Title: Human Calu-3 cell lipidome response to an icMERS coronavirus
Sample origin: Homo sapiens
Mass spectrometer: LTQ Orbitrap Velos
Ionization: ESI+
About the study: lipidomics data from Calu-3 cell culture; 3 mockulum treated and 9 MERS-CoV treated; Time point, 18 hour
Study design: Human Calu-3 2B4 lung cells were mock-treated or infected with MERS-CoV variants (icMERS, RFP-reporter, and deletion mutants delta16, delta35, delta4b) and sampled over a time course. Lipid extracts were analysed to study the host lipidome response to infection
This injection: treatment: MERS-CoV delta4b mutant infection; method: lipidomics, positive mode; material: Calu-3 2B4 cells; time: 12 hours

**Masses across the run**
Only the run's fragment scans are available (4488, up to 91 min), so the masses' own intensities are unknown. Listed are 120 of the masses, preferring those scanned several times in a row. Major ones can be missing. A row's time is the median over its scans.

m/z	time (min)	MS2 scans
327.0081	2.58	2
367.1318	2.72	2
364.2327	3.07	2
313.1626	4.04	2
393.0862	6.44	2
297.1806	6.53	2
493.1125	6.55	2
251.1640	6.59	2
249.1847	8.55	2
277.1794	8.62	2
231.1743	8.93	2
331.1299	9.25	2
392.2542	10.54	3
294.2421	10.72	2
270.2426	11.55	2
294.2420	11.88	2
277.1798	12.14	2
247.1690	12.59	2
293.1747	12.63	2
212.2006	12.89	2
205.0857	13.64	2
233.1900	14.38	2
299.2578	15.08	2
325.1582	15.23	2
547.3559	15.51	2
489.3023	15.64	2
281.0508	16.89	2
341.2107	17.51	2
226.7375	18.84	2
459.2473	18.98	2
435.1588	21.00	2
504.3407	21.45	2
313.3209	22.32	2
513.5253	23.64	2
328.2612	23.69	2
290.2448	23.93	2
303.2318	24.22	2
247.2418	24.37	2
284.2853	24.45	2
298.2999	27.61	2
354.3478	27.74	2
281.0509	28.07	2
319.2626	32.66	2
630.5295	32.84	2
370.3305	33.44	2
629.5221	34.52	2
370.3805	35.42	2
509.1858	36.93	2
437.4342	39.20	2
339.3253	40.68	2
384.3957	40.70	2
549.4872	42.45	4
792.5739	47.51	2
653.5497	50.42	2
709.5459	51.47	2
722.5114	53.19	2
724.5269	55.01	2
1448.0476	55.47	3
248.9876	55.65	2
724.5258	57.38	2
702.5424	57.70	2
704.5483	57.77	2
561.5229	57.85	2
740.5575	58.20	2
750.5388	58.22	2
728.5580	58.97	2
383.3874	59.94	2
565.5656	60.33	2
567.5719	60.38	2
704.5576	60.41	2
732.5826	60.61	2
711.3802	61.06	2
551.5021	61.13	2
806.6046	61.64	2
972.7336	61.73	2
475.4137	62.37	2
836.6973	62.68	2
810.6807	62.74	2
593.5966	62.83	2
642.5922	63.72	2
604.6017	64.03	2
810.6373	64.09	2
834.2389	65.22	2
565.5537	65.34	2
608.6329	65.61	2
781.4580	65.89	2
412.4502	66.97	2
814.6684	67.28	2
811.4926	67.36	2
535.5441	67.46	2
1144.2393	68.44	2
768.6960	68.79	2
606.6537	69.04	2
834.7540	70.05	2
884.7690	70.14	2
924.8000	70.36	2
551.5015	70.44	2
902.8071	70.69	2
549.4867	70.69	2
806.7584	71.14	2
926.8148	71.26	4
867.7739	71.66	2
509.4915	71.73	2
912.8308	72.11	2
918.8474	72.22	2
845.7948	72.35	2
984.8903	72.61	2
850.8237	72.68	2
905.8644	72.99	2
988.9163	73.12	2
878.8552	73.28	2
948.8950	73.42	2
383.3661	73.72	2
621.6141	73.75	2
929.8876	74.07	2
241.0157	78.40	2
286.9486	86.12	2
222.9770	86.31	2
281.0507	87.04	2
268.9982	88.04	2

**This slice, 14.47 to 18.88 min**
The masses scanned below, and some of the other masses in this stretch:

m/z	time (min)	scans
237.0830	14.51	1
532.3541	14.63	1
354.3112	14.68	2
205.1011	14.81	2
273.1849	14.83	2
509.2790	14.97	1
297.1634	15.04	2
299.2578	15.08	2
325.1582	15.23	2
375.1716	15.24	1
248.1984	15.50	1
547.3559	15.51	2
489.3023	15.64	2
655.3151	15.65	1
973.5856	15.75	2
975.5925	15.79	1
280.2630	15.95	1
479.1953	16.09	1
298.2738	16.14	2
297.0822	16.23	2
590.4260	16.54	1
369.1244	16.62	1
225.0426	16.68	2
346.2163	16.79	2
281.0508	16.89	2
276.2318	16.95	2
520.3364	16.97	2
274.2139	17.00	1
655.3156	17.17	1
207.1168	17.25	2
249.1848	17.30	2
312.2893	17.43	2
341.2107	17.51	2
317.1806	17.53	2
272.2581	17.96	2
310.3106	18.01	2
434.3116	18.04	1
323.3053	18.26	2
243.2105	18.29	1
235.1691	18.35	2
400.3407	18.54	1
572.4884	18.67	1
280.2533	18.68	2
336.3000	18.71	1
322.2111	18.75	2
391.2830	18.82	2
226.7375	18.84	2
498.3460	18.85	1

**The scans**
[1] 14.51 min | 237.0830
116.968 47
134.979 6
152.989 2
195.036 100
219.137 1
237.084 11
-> Likely inorganic or metal-containing ion. Estimated probability 0.93.

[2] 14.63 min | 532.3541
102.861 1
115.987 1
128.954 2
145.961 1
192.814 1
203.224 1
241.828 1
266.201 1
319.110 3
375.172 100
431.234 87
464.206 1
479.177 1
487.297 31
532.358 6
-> Losses from the precursor: C2H7N to 487.297. Tentative formulas, best first: C31H51NO4P+ 0.85. If right, neutral C31H50NO4P, [M+H]+. Assuming C31H51NO4P+: assigned ions: 487.297 C29H44O4P+, 431.234 C25H36O4P+, 375.172 C21H28O4P+. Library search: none.

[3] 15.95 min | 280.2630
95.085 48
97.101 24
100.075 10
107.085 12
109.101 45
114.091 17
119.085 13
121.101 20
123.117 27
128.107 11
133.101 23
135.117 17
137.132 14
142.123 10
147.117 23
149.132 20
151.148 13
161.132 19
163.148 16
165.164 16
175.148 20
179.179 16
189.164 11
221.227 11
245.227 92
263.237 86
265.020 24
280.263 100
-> C18H34NO+; most likely C18H33NO as [M+H]+. No structure assigned. Estimated probability 0.86.
Peak formulas, by exact mass:
  280.263 C18H34NO+ precursor
  263.237 C18H31O+ (NH3 lost)
  245.227 C18H29+ (H2O + NH3 lost)
  221.227 C16H29+ (C2H5NO lost)
  179.179 C13H23+ (C5H11NO lost)
  165.164 C12H21+ (C6H13NO lost)
  163.148 C12H19+ (C6H15NO lost)
  151.148 C11H19+ (C7H15NO lost)
  149.132 C11H17+ (C7H17NO lost)
  147.117 C11H15+
  142.123 C8H16NO+ (C10H18 lost)
  137.132 C10H17+ (C8H17NO lost)
  135.117 C10H15+ (C8H19NO lost)
  133.101 C10H13+
  128.107 C7H14NO+ (C11H20 lost)
  123.117 C9H15+ (C9H19NO lost)
  121.101 C9H13+ (C9H21NO lost)
  119.085 C9H11+
  114.091 C6H12NO+ (C12H22 lost)
  109.101 C8H13+ (C10H21NO lost)
  107.085 C8H11+ (C10H23NO lost)
  100.075 C5H10NO+ (C13H24 lost)
  97.101 C7H13+ (C11H21NO lost)
  95.085 C7H11+ (C11H23NO lost)

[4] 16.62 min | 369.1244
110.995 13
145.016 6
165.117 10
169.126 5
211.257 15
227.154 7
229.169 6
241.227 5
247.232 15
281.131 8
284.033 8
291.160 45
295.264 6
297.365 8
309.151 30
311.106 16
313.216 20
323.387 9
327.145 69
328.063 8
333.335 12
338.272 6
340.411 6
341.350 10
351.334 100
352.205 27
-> Best ion formula, uncertain: C21H22O4P+. A better scan would help confirm this.

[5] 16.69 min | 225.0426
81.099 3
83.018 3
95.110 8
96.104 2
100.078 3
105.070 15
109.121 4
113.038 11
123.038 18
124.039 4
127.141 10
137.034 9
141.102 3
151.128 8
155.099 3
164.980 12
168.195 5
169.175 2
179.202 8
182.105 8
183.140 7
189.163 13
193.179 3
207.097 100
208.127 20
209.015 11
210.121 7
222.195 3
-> By mass alone: 113.038 C9H5+, 105.070 C8H9+. No formula scored well. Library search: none.

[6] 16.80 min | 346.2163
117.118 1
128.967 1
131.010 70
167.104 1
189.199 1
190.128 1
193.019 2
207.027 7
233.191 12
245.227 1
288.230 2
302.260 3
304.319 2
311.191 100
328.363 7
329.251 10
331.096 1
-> Best ion formula, uncertain: C24H28NO+. A better scan would help confirm this. Much of the strong signal is not assigned to this ion.

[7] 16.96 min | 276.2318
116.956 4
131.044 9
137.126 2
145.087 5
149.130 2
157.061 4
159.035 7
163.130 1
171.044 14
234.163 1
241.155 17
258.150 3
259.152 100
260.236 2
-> Ion formula C18H30NO+; adduct and structure open. A better scan would help confirm this. Much of the strong signal is not assigned to this ion.

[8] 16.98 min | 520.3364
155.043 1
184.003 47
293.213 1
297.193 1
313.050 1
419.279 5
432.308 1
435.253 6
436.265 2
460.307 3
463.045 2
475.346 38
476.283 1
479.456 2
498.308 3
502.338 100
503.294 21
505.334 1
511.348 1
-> Ion formula C26H51NO7P+; adduct and structure open. A better scan would help confirm this. Much of the strong signal is not assigned to this ion.

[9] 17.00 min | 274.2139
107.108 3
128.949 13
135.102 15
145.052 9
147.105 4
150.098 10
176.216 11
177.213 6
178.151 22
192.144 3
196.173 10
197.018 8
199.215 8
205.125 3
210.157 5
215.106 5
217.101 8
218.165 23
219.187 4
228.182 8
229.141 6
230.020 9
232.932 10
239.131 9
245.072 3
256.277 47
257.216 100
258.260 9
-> Ion formula C16H29NNaO+; adduct and structure open. This ion alone may not settle the call.

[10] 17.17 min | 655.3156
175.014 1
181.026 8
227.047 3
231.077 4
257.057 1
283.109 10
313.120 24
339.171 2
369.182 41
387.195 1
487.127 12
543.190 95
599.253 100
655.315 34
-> Losses from the precursor: C4H8 to 599.253. Tentative formulas, best first: C40H44N2NaO5+ 0.21. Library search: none.

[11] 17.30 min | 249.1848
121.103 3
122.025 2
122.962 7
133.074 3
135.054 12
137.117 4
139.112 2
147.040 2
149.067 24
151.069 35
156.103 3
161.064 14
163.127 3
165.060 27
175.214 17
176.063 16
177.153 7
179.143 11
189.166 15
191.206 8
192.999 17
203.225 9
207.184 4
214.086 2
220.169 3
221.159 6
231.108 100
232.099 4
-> Ion formula C16H25O2+; adduct and structure open. A better scan would help confirm this. Much of the strong signal is not assigned to this ion.

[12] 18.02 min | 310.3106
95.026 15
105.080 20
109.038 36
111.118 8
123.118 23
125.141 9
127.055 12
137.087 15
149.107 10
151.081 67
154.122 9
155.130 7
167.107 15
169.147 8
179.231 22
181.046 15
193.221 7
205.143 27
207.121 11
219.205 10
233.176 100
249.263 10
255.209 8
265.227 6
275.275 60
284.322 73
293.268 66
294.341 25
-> No formula scored well. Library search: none.

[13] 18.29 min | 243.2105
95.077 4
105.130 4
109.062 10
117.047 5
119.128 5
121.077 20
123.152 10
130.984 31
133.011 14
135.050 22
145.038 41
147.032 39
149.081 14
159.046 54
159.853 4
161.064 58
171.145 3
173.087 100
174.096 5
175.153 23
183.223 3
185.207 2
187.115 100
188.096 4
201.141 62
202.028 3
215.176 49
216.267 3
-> Best ion formula, uncertain: C18H27+. This ion alone may not settle the call. Much of the strong signal is not assigned to this ion.

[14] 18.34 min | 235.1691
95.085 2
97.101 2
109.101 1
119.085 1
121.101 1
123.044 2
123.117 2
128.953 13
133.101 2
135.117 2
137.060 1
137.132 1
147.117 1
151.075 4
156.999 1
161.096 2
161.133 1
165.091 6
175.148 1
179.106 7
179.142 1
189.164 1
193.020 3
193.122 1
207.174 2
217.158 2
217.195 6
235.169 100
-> C15H23O2+; most likely C15H22O2 as [M+H]+. No structure assigned. Estimated probability 0.94.
Peak formulas, by exact mass:
  235.169 C15H23O2+ precursor
  217.158 C15H21O+ (H2O lost)
  207.174 C14H23O+ (CO lost)
  193.122 C12H17O2+ (C3H6 lost)
  189.164 C14H21+ (CH2O2 lost)
  179.142 C12H19O+ (C3H4O lost)
  179.106 C11H15O2+ (C4H8 lost)
  175.148 C13H19+ (C2H4O2 lost)
  165.091 C10H13O2+ (C5H10 lost)
  161.133 C12H17+ (C3H6O2 lost)
  161.096 C11H13O+ (C4H10O lost)
  151.075 C9H11O2+ (C6H12 lost)
  147.117 C11H15+ (C4H8O2 lost)
  137.132 C10H17+ (C5H6O2 lost)
  137.060 C8H9O2+ (C7H14 lost)
  135.117 C10H15+ (C5H8O2 lost)
  133.101 C10H13+ (C5H10O2 lost)
  123.117 C9H15+ (C6H8O2 lost)
  123.044 C7H7O2+ (C8H16 lost)
  121.101 C9H13+ (C6H10O2 lost)
  119.085 C9H11+ (C6H12O2 lost)
  109.101 C8H13+ (C7H10O2 lost)
  97.101 C7H13+ (C8H10O2 lost)
  95.085 C7H11+ (C8H12O2 lost)

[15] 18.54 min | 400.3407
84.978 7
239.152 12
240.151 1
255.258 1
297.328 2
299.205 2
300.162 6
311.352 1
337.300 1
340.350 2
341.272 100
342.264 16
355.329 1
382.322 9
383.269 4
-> Best ion formula, uncertain: C23H46NO4+. A better scan would help confirm this.

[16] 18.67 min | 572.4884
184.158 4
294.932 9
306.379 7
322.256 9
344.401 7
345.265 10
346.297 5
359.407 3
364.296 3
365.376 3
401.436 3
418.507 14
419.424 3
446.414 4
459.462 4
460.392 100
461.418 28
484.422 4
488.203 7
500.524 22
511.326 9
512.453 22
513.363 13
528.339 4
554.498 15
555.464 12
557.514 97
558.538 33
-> Best ion formula, uncertain: C33H66NO6+.

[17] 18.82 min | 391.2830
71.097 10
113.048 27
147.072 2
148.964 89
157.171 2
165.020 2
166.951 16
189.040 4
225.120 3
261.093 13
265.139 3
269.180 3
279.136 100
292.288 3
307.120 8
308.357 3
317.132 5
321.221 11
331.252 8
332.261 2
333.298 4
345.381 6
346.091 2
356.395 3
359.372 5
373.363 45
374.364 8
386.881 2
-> Best ion formula, uncertain: C24H39O4+. A better scan would help confirm this. Much of the strong signal is not assigned to this ion.

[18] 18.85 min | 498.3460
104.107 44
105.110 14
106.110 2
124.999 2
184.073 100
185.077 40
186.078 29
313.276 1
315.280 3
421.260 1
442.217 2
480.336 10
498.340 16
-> Best ion formula, uncertain: C24H51NO7P+. What was isolated is the M+2 isotope of that ion. Estimated probability 0.84.

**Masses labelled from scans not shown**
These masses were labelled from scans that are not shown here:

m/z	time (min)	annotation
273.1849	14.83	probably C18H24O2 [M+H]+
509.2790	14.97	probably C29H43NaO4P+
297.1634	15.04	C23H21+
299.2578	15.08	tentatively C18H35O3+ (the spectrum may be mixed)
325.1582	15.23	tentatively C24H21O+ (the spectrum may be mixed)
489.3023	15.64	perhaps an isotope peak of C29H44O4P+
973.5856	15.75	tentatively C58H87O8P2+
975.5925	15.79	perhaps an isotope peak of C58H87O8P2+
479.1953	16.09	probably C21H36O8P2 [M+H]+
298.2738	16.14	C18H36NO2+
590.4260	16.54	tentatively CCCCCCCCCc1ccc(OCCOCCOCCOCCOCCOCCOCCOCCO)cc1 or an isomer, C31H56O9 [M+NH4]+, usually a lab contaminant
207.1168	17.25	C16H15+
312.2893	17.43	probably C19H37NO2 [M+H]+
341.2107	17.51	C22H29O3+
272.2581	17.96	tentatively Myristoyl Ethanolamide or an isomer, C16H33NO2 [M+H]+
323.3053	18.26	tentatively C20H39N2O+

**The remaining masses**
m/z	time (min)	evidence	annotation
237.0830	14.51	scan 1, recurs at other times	probably an inorganic or metal-containing ion (perhaps background, or a peak's tail)
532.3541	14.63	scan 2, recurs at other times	unknown (perhaps background, or a peak's tail)
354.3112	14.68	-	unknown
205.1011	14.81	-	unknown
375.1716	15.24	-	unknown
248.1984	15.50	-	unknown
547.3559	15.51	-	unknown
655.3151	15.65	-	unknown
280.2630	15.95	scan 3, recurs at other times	probably C18H33NO [M+H]+ (perhaps background, or a peak's tail)
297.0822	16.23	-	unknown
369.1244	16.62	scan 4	tentatively C21H22O4P+
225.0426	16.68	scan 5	unknown
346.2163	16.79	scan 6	tentatively C24H28NO+ (the spectrum may be mixed)
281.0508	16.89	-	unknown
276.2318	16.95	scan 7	probably C18H30NO+ (the spectrum may be mixed)
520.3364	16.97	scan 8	probably C26H51NO7P+ (the spectrum may be mixed)
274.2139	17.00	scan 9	probably C16H29NNaO+
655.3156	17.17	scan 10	unknown
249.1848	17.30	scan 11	probably C16H25O2+ (the spectrum may be mixed)
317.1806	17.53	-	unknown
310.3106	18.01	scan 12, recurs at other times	unknown (perhaps background, or a peak's tail)
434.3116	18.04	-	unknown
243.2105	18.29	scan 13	tentatively C18H27+ (the spectrum may be mixed)
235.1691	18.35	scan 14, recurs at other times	probably C15H22O2 [M+H]+ (perhaps background, or a peak's tail)
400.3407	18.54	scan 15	tentatively C23H46NO4+
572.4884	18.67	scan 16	tentatively C33H66NO6+
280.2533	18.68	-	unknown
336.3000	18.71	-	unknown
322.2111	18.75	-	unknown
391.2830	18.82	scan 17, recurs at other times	tentatively C24H39O4+ (the spectrum may be mixed) (perhaps background, or a peak's tail)
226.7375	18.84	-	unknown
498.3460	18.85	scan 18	perhaps an isotope peak of C24H51NO7P+